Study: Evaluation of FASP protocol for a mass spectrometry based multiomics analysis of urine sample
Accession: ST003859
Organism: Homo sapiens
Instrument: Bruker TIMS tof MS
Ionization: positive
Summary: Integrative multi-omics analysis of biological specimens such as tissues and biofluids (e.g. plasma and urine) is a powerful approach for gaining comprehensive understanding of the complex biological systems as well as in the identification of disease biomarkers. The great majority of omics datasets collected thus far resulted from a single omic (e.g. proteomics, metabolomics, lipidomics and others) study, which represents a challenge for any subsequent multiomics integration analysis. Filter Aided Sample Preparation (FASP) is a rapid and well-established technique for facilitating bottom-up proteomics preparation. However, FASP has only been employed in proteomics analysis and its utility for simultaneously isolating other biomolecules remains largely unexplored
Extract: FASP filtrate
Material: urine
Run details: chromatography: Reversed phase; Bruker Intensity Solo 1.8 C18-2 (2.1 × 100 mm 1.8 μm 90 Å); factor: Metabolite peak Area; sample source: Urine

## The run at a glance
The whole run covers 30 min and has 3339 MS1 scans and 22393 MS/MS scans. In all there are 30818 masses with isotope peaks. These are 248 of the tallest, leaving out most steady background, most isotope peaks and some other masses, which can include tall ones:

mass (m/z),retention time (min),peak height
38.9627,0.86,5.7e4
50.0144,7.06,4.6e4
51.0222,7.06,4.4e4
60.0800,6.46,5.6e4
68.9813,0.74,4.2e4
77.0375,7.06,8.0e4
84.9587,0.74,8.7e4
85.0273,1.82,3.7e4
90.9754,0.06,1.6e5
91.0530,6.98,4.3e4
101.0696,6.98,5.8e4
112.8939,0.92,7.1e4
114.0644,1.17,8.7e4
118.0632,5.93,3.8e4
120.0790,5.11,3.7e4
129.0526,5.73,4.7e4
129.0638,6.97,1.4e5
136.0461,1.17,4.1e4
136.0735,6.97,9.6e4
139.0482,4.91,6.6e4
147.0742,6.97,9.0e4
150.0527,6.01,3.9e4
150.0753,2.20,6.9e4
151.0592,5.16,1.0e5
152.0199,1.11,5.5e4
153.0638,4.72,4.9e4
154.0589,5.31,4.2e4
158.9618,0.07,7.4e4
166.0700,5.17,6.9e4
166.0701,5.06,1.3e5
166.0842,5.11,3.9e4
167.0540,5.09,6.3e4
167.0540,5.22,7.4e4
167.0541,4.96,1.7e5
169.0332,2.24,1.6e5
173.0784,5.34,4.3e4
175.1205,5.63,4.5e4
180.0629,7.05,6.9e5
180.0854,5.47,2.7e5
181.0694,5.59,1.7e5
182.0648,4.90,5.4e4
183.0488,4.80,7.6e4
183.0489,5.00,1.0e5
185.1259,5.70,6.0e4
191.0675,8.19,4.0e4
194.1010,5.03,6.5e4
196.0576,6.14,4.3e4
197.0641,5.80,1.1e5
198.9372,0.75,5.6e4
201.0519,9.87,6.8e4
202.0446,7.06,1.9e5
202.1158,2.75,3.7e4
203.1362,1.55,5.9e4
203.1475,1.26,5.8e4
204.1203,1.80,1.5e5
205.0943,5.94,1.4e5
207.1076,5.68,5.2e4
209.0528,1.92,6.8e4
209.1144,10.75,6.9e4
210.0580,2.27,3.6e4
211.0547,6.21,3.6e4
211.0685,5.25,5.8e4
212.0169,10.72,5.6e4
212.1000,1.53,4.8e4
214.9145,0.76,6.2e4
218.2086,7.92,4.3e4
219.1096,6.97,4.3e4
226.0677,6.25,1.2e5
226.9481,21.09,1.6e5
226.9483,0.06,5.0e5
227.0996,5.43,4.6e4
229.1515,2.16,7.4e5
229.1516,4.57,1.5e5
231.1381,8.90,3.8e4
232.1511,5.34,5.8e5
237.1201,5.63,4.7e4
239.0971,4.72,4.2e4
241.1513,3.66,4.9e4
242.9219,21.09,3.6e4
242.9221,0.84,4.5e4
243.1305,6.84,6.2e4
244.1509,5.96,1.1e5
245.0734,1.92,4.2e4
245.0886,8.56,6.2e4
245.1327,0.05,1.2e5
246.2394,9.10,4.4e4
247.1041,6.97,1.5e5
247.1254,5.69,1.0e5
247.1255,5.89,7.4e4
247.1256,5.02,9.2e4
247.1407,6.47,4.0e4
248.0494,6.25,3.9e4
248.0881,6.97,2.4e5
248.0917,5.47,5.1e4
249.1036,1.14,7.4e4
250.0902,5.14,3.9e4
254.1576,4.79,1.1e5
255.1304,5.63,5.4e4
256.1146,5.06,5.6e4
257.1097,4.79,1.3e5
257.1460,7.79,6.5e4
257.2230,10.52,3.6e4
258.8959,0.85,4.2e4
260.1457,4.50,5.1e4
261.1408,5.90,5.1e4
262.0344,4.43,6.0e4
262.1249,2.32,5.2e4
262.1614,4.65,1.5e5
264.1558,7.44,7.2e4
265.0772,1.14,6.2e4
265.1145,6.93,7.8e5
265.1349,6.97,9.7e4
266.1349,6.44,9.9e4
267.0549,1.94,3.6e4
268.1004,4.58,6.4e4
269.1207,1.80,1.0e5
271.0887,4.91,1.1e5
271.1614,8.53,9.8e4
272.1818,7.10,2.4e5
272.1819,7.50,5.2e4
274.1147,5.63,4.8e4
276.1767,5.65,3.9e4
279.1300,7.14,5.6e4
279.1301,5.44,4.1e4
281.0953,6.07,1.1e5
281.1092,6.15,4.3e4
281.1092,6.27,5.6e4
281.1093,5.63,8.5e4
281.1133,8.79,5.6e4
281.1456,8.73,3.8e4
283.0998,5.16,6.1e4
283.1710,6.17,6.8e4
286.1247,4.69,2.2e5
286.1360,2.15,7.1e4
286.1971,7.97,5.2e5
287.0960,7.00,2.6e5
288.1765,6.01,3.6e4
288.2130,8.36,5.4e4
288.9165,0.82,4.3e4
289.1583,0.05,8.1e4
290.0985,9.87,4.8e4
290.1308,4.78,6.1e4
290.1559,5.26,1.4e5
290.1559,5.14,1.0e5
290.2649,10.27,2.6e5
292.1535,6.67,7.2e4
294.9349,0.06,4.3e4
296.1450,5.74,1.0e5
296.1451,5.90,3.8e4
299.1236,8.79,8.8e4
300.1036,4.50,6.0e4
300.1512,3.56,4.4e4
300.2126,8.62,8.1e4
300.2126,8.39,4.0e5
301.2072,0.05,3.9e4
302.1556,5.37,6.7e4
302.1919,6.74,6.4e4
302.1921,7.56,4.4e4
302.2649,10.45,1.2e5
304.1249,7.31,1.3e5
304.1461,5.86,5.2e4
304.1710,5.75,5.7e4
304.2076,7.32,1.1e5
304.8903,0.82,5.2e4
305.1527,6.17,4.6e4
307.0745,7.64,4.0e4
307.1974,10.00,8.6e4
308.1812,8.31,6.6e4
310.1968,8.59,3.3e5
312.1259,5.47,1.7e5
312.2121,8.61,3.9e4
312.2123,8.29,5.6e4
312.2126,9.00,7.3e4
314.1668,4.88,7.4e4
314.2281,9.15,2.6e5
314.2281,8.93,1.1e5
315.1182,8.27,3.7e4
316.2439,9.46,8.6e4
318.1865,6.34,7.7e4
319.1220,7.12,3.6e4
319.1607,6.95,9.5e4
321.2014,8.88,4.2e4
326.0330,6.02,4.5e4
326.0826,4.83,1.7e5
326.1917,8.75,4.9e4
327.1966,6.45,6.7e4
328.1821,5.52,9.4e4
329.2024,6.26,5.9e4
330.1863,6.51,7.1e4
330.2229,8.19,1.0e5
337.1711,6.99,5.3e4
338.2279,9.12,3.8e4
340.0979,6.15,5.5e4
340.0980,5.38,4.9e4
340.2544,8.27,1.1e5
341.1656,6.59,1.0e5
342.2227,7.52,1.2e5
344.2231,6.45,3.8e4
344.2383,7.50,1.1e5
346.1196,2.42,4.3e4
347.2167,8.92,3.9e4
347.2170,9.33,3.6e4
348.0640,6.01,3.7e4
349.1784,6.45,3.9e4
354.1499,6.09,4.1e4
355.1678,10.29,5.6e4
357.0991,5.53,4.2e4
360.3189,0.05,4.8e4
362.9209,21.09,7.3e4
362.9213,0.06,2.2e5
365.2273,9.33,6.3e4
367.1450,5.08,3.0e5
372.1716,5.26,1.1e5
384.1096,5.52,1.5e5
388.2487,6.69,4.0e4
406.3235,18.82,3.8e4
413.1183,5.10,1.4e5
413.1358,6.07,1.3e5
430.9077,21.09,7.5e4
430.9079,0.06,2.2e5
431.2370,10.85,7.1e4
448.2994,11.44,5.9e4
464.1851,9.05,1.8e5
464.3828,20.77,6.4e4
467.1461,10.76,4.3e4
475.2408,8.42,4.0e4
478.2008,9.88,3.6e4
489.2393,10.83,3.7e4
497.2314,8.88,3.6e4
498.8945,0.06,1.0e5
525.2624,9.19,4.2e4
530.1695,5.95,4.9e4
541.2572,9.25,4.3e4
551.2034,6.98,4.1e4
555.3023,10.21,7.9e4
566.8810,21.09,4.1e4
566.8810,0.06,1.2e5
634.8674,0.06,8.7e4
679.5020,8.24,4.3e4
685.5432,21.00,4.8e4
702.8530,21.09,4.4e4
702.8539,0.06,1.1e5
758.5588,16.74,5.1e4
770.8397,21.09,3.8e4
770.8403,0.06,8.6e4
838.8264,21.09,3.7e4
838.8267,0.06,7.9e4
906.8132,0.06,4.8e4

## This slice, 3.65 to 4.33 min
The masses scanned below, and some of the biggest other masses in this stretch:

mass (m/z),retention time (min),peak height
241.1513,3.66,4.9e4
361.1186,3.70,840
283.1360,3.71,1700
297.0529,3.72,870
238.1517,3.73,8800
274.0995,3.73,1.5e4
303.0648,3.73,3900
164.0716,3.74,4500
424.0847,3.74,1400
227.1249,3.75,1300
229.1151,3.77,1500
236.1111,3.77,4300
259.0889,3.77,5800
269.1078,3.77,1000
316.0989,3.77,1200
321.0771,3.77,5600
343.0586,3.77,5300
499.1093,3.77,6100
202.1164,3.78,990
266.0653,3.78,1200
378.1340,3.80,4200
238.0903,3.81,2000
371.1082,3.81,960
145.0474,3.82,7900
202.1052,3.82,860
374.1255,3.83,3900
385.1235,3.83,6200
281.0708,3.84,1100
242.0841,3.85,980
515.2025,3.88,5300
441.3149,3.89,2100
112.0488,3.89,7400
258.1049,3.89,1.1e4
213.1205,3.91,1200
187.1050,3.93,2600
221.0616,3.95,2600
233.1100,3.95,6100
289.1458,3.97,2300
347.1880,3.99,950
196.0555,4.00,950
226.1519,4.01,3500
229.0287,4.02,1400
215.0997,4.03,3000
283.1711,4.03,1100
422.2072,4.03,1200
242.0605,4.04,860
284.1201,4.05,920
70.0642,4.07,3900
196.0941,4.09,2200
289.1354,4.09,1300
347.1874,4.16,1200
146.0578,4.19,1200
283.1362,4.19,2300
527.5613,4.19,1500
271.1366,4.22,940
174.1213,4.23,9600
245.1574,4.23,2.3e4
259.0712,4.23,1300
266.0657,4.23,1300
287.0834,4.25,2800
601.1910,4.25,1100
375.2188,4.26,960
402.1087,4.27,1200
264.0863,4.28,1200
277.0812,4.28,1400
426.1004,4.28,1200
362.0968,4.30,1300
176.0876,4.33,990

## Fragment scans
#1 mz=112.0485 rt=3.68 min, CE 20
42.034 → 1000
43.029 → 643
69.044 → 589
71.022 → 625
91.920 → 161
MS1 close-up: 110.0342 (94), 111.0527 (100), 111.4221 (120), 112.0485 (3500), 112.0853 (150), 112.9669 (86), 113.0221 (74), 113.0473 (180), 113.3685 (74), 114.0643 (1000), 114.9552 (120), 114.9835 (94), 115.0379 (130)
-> Composition C4H6N3O+; not identified further. A better scan would help confirm this. (p = 0.98).
Annotated peaks: 42.034 C2H4N+ (loss of C2H2N2O) | 69.044 C3H5N2+ (loss of HNCO) | 71.022 C2H3N2O+ (loss of C2H3N)

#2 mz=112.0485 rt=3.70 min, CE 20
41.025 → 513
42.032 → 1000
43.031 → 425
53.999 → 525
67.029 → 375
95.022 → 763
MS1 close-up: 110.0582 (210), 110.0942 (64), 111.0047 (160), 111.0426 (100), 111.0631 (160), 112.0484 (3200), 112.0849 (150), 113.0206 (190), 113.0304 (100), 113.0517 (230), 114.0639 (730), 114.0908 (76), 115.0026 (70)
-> [M+H]+ of C4H5N3O; best candidate, uncertain: Cytosine, N=c1ccnc(O)[nH]1. (p = 0.60). Likely class: Diazines. A better scan would help confirm this.
Annotated peaks: 42.032 C2H4N+ (loss of C2H2N2O) | 67.029 C3H3N2+ (loss of CH3NO) | 95.022 C4H3N2O+ (loss of NH3)
Structure candidates for C4H5N3O [M+H]+, most likely first: Cytosine, N=c1ccnc(O)[nH]1: 60% | not listed: 40%

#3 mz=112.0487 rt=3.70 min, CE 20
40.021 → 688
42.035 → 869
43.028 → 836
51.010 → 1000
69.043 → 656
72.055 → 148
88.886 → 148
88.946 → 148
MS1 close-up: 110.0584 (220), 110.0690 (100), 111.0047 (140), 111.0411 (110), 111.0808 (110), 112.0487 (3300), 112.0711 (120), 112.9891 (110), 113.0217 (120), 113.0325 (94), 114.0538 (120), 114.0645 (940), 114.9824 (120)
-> Ion C4H6N3O+, likely [M+H]+ of C4H5N3O; structure open. A better scan would help confirm this. (p = 0.93).
Annotated peaks: 42.035 C2H4N+ (loss of C2H2N2O) | 69.043 C3H5N2+ (loss of HNCO)
Structure candidates for C4H5N3O [M+H]+, most likely first: Cytosine, N=c1ccnc(O)[nH]1: 38% | 1,3-dihydro-1,3,5-triazepin-2-one, O=C1NC=CN=CN1: 5% | 4-methanimidoyl-1,3-dihydroimidazol-2-one, N=Cc1c[nH]c(=O)[nH]1: 4% | not listed: 53%

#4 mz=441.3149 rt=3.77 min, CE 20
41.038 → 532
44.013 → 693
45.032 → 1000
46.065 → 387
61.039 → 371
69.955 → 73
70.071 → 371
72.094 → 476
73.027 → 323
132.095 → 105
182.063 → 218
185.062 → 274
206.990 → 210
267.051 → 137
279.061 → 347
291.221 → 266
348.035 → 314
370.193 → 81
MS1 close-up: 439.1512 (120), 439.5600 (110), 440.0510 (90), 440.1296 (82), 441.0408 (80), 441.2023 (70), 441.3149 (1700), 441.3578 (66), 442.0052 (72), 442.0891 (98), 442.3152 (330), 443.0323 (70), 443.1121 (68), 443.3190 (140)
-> Low-mass fragments fit 73.027 C3H5O2+, 46.065 C2H8N+, 45.032 C2H5O+, 41.038 C3H5+. No confident formula. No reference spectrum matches.

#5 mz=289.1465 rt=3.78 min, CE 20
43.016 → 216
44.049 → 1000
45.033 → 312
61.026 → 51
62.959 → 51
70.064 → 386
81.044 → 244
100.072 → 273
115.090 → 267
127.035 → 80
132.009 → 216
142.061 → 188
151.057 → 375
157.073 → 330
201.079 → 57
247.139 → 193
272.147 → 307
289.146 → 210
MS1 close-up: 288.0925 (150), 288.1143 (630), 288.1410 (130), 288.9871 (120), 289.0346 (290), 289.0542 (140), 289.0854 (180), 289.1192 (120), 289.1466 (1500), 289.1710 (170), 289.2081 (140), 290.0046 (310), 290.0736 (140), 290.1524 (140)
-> Neutral losses: C2H2O to 247.139. Low-mass fragments fit 70.064 C4H8N+, 45.033 C2H5O+, 44.049 C2H6N+, 43.016 C2H3O+. Often a marker: 70.064 (proline immonium); isomers are possible. No confident formula. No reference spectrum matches.

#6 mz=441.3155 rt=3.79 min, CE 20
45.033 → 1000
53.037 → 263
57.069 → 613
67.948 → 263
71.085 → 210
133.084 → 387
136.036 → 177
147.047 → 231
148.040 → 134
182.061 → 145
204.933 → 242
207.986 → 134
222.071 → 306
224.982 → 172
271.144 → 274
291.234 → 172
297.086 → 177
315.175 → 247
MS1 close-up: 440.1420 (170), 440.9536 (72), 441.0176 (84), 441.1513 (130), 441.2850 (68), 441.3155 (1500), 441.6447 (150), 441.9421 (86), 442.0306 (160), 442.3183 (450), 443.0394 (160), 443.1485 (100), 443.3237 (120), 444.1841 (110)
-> Low-mass fragments fit 71.085 C5H11+, 57.069 C4H9+, 45.033 C2H5O+. No confident formula. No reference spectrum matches.

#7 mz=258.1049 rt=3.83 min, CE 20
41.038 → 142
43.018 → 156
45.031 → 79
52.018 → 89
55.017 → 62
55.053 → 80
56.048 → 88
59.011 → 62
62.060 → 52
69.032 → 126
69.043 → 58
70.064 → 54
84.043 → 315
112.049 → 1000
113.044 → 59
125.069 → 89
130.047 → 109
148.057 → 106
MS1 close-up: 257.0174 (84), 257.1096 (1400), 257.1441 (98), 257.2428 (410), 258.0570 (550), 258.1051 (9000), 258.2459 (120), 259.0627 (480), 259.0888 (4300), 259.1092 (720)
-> Ion formula probably C10H16N3O5+. A better scan would help confirm this. (p = 0.81).
Annotated peaks: 41.038 C3H5+ | 43.018 C2H3O+ | 52.018 C3H2N+ | 55.017 C3H3O+ | 55.053 C4H7+ | 56.048 C3H6N+ | 62.060 C2H8NO+ | 69.032 C4H5O+ | 69.043 C3H5N2+ | 70.064 C4H8N+ | 84.043 C4H6NO+ | 112.049 C4H6N3O+ | 125.069 C6H9N2O+

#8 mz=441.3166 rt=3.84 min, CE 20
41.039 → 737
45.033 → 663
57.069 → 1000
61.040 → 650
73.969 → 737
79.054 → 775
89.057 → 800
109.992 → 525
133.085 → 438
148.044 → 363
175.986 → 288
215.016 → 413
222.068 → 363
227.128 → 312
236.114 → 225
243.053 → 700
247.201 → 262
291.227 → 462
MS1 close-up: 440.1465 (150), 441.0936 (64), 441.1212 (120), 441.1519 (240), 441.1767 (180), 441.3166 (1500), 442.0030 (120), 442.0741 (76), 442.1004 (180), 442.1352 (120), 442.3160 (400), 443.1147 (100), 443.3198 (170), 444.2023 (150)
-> Ion formula probably C25H45O6+. Some main peaks are unassigned, so the spectrum may be mixed.

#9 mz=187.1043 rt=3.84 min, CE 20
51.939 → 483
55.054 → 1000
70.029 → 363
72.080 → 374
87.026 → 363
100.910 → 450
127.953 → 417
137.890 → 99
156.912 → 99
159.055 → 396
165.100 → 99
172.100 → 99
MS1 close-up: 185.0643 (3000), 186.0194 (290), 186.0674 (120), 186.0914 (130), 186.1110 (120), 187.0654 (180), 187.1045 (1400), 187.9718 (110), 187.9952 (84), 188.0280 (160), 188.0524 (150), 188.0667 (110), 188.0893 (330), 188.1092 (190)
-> Composition C8H15N2O3+; not identified further. A better scan would help confirm this. Some main peaks are unassigned, so the spectrum may be mixed.

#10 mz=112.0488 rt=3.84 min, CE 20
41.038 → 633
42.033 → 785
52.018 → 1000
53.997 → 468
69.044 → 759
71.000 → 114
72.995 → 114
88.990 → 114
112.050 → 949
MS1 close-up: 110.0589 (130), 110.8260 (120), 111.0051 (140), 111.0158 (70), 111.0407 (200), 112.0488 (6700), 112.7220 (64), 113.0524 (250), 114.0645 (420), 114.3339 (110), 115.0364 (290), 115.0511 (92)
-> Appears at about the same time as scan 7, whose fragments include this mass, so it may be a piece formed before the scan. Without that clue: Ion C4H6N3O+, likely [M+H]+ of C4H5N3O; structure open. (p = 0.74).
Annotated peaks: 41.038 C3H5+ (loss of CHN3O) | 42.033 C2H4N+ (loss of C2H2N2O) | 52.018 C3H2N+ (loss of CH4N2O) | 53.997 C2NO+ (loss of C2H6N2) | 69.044 C3H5N2+ (loss of HNCO) | 112.050 C4H6N3O+ precursor
Structure candidates for C4H5N3O [M+H]+, most likely first: Cytosine, N=c1ccnc(O)[nH]1: 34% | not listed: 66%

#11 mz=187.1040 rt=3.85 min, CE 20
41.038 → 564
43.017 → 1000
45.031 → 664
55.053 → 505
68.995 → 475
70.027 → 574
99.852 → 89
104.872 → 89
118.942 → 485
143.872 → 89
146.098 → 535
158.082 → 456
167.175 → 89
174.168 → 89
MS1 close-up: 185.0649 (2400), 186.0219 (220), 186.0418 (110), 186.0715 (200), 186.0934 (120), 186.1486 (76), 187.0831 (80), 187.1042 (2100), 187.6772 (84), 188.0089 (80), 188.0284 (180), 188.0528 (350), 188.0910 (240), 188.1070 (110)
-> Low-mass fragments fit 70.027 C3H4NO+. No confident formula. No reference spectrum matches.

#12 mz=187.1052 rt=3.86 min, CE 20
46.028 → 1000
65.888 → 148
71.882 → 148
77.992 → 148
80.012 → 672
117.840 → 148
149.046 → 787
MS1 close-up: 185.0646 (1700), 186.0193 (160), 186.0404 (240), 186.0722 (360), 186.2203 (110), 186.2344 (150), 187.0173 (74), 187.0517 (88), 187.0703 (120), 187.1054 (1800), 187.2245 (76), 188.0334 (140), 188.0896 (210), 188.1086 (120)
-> Ion C8H15N2O3+, likely [M+H]+ of C8H14N2O3; structure open. A better scan would help confirm this. (p = 0.73).
Annotated peaks: 46.028 CH4NO+ | 80.012 C4H2NO+

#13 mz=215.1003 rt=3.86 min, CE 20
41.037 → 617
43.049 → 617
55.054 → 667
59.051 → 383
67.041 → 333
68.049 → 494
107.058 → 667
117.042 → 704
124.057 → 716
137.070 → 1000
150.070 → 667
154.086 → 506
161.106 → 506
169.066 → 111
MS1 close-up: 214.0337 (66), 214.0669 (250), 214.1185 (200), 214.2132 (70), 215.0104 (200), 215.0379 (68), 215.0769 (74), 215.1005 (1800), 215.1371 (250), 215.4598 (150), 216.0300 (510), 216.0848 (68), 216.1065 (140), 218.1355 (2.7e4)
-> Low-mass fragments fit 55.054 C4H7+, 41.037 C3H5+. No confident formula. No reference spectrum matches.

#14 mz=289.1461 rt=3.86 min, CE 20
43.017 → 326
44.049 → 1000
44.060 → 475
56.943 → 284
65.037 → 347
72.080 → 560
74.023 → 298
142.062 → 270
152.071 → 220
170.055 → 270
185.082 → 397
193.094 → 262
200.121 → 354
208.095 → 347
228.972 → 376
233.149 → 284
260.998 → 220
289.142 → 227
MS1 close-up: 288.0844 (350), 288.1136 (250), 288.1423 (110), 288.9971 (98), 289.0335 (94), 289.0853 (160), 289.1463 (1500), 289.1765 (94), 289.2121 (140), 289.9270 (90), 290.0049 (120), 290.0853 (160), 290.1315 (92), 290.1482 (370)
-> Low-mass fragments fit 74.023 C2H4NO2+, 72.080 C4H10N+, 44.049 C2H6N+, 43.017 C2H3O+. No confident formula. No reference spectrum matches.

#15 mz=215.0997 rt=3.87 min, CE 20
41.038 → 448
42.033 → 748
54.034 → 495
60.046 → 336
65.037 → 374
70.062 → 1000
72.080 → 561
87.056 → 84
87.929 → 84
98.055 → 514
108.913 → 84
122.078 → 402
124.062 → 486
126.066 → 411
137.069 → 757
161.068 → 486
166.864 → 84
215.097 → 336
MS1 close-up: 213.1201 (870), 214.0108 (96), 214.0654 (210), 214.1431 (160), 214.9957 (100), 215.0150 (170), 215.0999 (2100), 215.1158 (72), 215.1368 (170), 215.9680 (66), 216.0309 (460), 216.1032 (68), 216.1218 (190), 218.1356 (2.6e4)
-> Neutral losses: 3 H2O to 161.068. Low-mass fragments fit 87.056 C3H7N2O+, 72.080 C4H10N+, 42.033 C2H4N+, 41.038 C3H5+. No confident formula. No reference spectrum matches.

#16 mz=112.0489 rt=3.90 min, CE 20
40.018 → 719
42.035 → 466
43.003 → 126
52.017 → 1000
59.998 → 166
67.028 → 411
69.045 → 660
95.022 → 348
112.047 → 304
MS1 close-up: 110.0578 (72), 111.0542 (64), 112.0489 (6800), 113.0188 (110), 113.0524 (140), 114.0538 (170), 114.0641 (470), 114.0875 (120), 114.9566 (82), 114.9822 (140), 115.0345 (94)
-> Elutes with scan 7, whose fragments include this mass, so it may be a piece broken off in the ion source. Going by this scan only: Tentative: Cytosine (C4H5N3O, [M+H]+), Nc1cc[nH]c(=O)n1, or a close isomer. Belongs to Organoheterocyclic compounds > Diazines.
Annotated peaks: 40.018 C2H2N+ (loss of C2H4N2O) | 42.035 C2H4N+ (loss of C2H2N2O) | 52.017 C3H2N+ (loss of CH4N2O) | 67.028 C3H3N2+ (loss of CH3NO) | 69.045 C3H5N2+ (loss of HNCO) | 95.022 C4H3N2O+ (loss of NH3)

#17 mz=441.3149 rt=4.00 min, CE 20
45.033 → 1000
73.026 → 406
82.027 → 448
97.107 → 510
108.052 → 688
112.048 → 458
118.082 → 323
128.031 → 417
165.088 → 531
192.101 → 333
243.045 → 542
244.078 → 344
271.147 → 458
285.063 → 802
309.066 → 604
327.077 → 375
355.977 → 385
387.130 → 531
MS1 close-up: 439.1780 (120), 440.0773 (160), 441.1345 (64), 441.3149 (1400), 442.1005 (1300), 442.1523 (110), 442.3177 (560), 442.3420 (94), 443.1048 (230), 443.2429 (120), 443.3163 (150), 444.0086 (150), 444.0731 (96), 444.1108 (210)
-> Low-mass fragments fit 112.048 C4H6N3O+, 45.033 C2H5O+. No confident formula. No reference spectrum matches. The spectrum may be mixed.

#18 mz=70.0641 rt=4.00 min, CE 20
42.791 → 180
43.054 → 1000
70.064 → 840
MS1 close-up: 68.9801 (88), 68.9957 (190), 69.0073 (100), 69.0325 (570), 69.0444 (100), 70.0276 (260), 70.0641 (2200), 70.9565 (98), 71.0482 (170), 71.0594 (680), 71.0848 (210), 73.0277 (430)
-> Ion formula probably C4H8N+. A better scan would help confirm this. (p = 0.87).
Annotated peaks: 43.054 C3H7+ (loss of HCN) | 70.064 C4H8N+ precursor

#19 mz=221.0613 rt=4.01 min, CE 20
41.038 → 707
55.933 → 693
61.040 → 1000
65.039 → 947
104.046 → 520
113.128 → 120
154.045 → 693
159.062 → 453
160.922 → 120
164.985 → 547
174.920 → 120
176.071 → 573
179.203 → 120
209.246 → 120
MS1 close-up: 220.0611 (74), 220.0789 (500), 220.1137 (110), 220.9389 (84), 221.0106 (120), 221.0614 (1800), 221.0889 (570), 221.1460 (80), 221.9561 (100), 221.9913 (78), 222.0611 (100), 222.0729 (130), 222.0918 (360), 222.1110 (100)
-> Ion formula probably C7H10N4NaO3+. This ion alone may not settle the call. (p = 0.59).
Annotated peaks: 41.038 C3H5+ | 65.039 C5H5+ | 159.062 C6H8N4Na+ (loss of CH2O3)

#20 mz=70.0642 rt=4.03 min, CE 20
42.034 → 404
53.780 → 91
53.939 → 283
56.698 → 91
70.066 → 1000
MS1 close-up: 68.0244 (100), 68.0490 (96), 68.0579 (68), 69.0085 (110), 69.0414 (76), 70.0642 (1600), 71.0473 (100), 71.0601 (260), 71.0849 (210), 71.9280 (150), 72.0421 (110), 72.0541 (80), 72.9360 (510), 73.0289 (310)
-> Ion formula probably C4H8N+. A better scan would help confirm this.

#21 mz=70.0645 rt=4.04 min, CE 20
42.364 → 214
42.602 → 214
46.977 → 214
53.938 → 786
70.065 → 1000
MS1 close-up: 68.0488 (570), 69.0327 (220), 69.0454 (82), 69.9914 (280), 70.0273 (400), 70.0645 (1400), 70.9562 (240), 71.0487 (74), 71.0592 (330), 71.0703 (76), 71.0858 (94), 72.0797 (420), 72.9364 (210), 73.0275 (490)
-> Ion formula probably C4H8N+. A better scan would help confirm this. Some main peaks are unassigned, so the spectrum may be mixed.

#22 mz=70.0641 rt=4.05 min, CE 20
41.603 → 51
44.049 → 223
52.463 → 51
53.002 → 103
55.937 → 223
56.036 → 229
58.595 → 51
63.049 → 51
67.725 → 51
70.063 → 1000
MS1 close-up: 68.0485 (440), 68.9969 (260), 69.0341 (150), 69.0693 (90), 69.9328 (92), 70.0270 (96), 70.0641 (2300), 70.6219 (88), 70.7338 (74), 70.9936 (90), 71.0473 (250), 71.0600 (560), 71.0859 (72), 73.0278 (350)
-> Ion formula probably C4H8N+. A better scan would help confirm this.

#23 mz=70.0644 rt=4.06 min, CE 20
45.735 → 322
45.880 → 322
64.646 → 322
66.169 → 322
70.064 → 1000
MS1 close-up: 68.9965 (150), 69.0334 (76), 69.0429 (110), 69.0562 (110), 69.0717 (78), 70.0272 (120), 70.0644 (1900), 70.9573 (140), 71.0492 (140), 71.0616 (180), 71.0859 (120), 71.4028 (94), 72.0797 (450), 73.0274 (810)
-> Ion formula probably C4H8N+. A better scan would help confirm this. Some main peaks are unassigned, so the spectrum may be mixed.

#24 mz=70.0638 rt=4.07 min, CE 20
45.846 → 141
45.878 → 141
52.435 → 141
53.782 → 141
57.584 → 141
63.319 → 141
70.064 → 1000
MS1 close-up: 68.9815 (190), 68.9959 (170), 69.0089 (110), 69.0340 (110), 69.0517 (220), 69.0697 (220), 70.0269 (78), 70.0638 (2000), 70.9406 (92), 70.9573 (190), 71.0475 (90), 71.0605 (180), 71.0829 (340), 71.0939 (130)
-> Ion formula probably C4H8N+. A better scan would help confirm this.

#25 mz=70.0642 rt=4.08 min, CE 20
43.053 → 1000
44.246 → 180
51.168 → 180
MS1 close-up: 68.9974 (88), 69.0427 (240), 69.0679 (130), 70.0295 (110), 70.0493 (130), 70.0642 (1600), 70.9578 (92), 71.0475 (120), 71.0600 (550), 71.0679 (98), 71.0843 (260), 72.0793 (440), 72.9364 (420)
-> Ion formula probably C4H8N+. A better scan would help confirm this. (p = 0.87).
Annotated peaks: 43.053 C3H7+ (loss of HCN)

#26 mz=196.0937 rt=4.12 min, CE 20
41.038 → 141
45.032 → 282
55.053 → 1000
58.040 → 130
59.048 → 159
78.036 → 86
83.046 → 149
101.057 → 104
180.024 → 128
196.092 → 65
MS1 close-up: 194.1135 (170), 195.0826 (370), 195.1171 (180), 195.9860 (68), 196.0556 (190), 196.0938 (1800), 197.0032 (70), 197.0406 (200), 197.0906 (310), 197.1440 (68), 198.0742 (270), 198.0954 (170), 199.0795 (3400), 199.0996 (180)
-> Composition C10H14NO3+; not identified further. A better scan would help confirm this. (p = 0.92).
Annotated peaks: 41.038 C3H5+ | 45.032 C2H5O+ | 55.053 C4H7+ | 59.048 C3H7O+

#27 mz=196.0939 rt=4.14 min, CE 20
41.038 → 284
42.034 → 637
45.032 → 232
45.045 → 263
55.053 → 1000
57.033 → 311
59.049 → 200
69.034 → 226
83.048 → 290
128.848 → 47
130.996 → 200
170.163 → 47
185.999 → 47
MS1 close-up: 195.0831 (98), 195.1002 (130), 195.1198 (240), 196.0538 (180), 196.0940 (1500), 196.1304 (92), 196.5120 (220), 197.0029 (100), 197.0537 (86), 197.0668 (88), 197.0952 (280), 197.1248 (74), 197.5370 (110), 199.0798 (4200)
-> Ion formula probably C10H14NO3+. A better scan would help confirm this. (p = 0.88).
Annotated peaks: 41.038 C3H5+ | 42.034 C2H4N+ | 45.032 C2H5O+ | 55.053 C4H7+ | 57.033 C3H5O+ | 59.049 C3H7O+ | 69.034 C4H5O+ | 83.048 C5H7O+

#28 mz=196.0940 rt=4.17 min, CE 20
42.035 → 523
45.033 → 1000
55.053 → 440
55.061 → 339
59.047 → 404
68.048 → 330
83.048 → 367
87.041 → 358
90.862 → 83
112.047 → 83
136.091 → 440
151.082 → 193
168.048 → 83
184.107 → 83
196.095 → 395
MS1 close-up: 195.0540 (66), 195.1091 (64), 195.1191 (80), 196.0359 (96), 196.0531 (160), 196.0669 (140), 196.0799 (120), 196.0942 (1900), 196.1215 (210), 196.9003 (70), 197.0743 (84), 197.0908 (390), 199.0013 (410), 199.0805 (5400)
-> Ion formula probably C10H14NO3+. A better scan would help confirm this. (p = 0.88).
Annotated peaks: 42.035 C2H4N+ | 45.033 C2H5O+ | 55.053 C4H7+ | 59.047 C3H7O+ | 68.048 C4H6N+ | 83.048 C5H7O+ | 196.095 C10H14NO3+ precursor

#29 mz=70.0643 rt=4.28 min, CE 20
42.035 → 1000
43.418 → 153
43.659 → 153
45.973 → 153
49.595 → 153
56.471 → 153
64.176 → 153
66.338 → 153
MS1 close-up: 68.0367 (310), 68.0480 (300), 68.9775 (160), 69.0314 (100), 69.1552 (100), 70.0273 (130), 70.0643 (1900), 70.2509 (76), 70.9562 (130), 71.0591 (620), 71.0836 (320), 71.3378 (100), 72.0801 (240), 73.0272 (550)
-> Composition C4H8N+; not identified further. A better scan would help confirm this. Some main peaks are unassigned, so the spectrum may be mixed.

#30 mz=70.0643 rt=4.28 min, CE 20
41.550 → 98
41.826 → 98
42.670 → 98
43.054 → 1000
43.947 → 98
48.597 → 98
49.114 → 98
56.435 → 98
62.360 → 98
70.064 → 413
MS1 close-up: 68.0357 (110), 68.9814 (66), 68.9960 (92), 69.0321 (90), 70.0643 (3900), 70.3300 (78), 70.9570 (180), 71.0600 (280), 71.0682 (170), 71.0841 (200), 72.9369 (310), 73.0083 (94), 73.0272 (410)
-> Composition C4H8N+; not identified further. A better scan would help confirm this. (p = 0.96).
Annotated peaks: 43.054 C3H7+ (loss of HCN) | 70.064 C4H8N+ precursor

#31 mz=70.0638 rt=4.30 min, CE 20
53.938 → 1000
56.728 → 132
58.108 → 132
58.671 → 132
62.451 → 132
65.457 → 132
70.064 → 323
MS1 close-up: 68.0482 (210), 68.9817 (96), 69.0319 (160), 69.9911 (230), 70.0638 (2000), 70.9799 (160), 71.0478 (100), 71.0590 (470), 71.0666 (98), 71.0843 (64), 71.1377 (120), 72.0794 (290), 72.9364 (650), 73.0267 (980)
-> Ion formula probably C4H8N+. A better scan would help confirm this. Some main peaks are unassigned, so the spectrum may be mixed.

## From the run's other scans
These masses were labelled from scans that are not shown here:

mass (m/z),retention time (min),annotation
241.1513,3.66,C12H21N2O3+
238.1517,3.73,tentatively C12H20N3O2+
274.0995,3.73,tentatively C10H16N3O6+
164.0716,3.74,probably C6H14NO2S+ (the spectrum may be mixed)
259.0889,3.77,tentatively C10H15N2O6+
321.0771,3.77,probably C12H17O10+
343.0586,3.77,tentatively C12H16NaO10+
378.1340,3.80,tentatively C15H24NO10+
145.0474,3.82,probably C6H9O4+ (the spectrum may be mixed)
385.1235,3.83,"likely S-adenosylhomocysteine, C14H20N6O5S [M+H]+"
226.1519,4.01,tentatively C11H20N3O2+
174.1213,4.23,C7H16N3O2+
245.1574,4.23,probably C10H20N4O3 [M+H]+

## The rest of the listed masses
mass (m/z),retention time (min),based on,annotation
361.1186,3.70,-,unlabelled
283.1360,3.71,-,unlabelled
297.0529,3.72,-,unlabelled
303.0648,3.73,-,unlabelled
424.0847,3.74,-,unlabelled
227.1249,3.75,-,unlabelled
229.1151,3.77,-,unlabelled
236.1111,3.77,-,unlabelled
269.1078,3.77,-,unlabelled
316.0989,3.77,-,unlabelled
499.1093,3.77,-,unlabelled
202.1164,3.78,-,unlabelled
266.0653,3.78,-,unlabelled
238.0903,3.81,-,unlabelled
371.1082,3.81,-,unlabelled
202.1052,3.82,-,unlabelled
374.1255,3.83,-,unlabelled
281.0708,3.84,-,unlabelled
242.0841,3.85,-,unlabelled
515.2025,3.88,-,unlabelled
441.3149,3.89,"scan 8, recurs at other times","tentatively C25H45O6+ (the spectrum may be mixed) (perhaps background, or a peak's tail)"
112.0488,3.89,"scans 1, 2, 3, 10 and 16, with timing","tentatively Cytosine, C4H5N3O [M+H]+, though it may just be an in-source fragment of the molecule that gives 258.1049 (tentatively C10H16N3O5+)"
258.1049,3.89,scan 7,tentatively C10H16N3O5+
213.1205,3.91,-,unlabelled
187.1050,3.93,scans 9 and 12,probably C8H14N2O3 [M+H]+
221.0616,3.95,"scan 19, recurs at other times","tentatively C7H10N4NaO3+ (perhaps background, or a peak's tail)"
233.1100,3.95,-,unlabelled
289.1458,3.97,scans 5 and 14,unlabelled
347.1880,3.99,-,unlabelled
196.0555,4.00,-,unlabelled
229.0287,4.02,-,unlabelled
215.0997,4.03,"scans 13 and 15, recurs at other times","unlabelled (perhaps background, or a peak's tail)"
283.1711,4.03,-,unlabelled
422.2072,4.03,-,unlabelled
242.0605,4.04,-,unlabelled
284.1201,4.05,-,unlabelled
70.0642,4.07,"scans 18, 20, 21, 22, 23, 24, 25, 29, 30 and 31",tentatively C4H8N+
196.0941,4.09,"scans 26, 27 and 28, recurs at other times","probably C10H14NO3+ (perhaps background, or a peak's tail)"
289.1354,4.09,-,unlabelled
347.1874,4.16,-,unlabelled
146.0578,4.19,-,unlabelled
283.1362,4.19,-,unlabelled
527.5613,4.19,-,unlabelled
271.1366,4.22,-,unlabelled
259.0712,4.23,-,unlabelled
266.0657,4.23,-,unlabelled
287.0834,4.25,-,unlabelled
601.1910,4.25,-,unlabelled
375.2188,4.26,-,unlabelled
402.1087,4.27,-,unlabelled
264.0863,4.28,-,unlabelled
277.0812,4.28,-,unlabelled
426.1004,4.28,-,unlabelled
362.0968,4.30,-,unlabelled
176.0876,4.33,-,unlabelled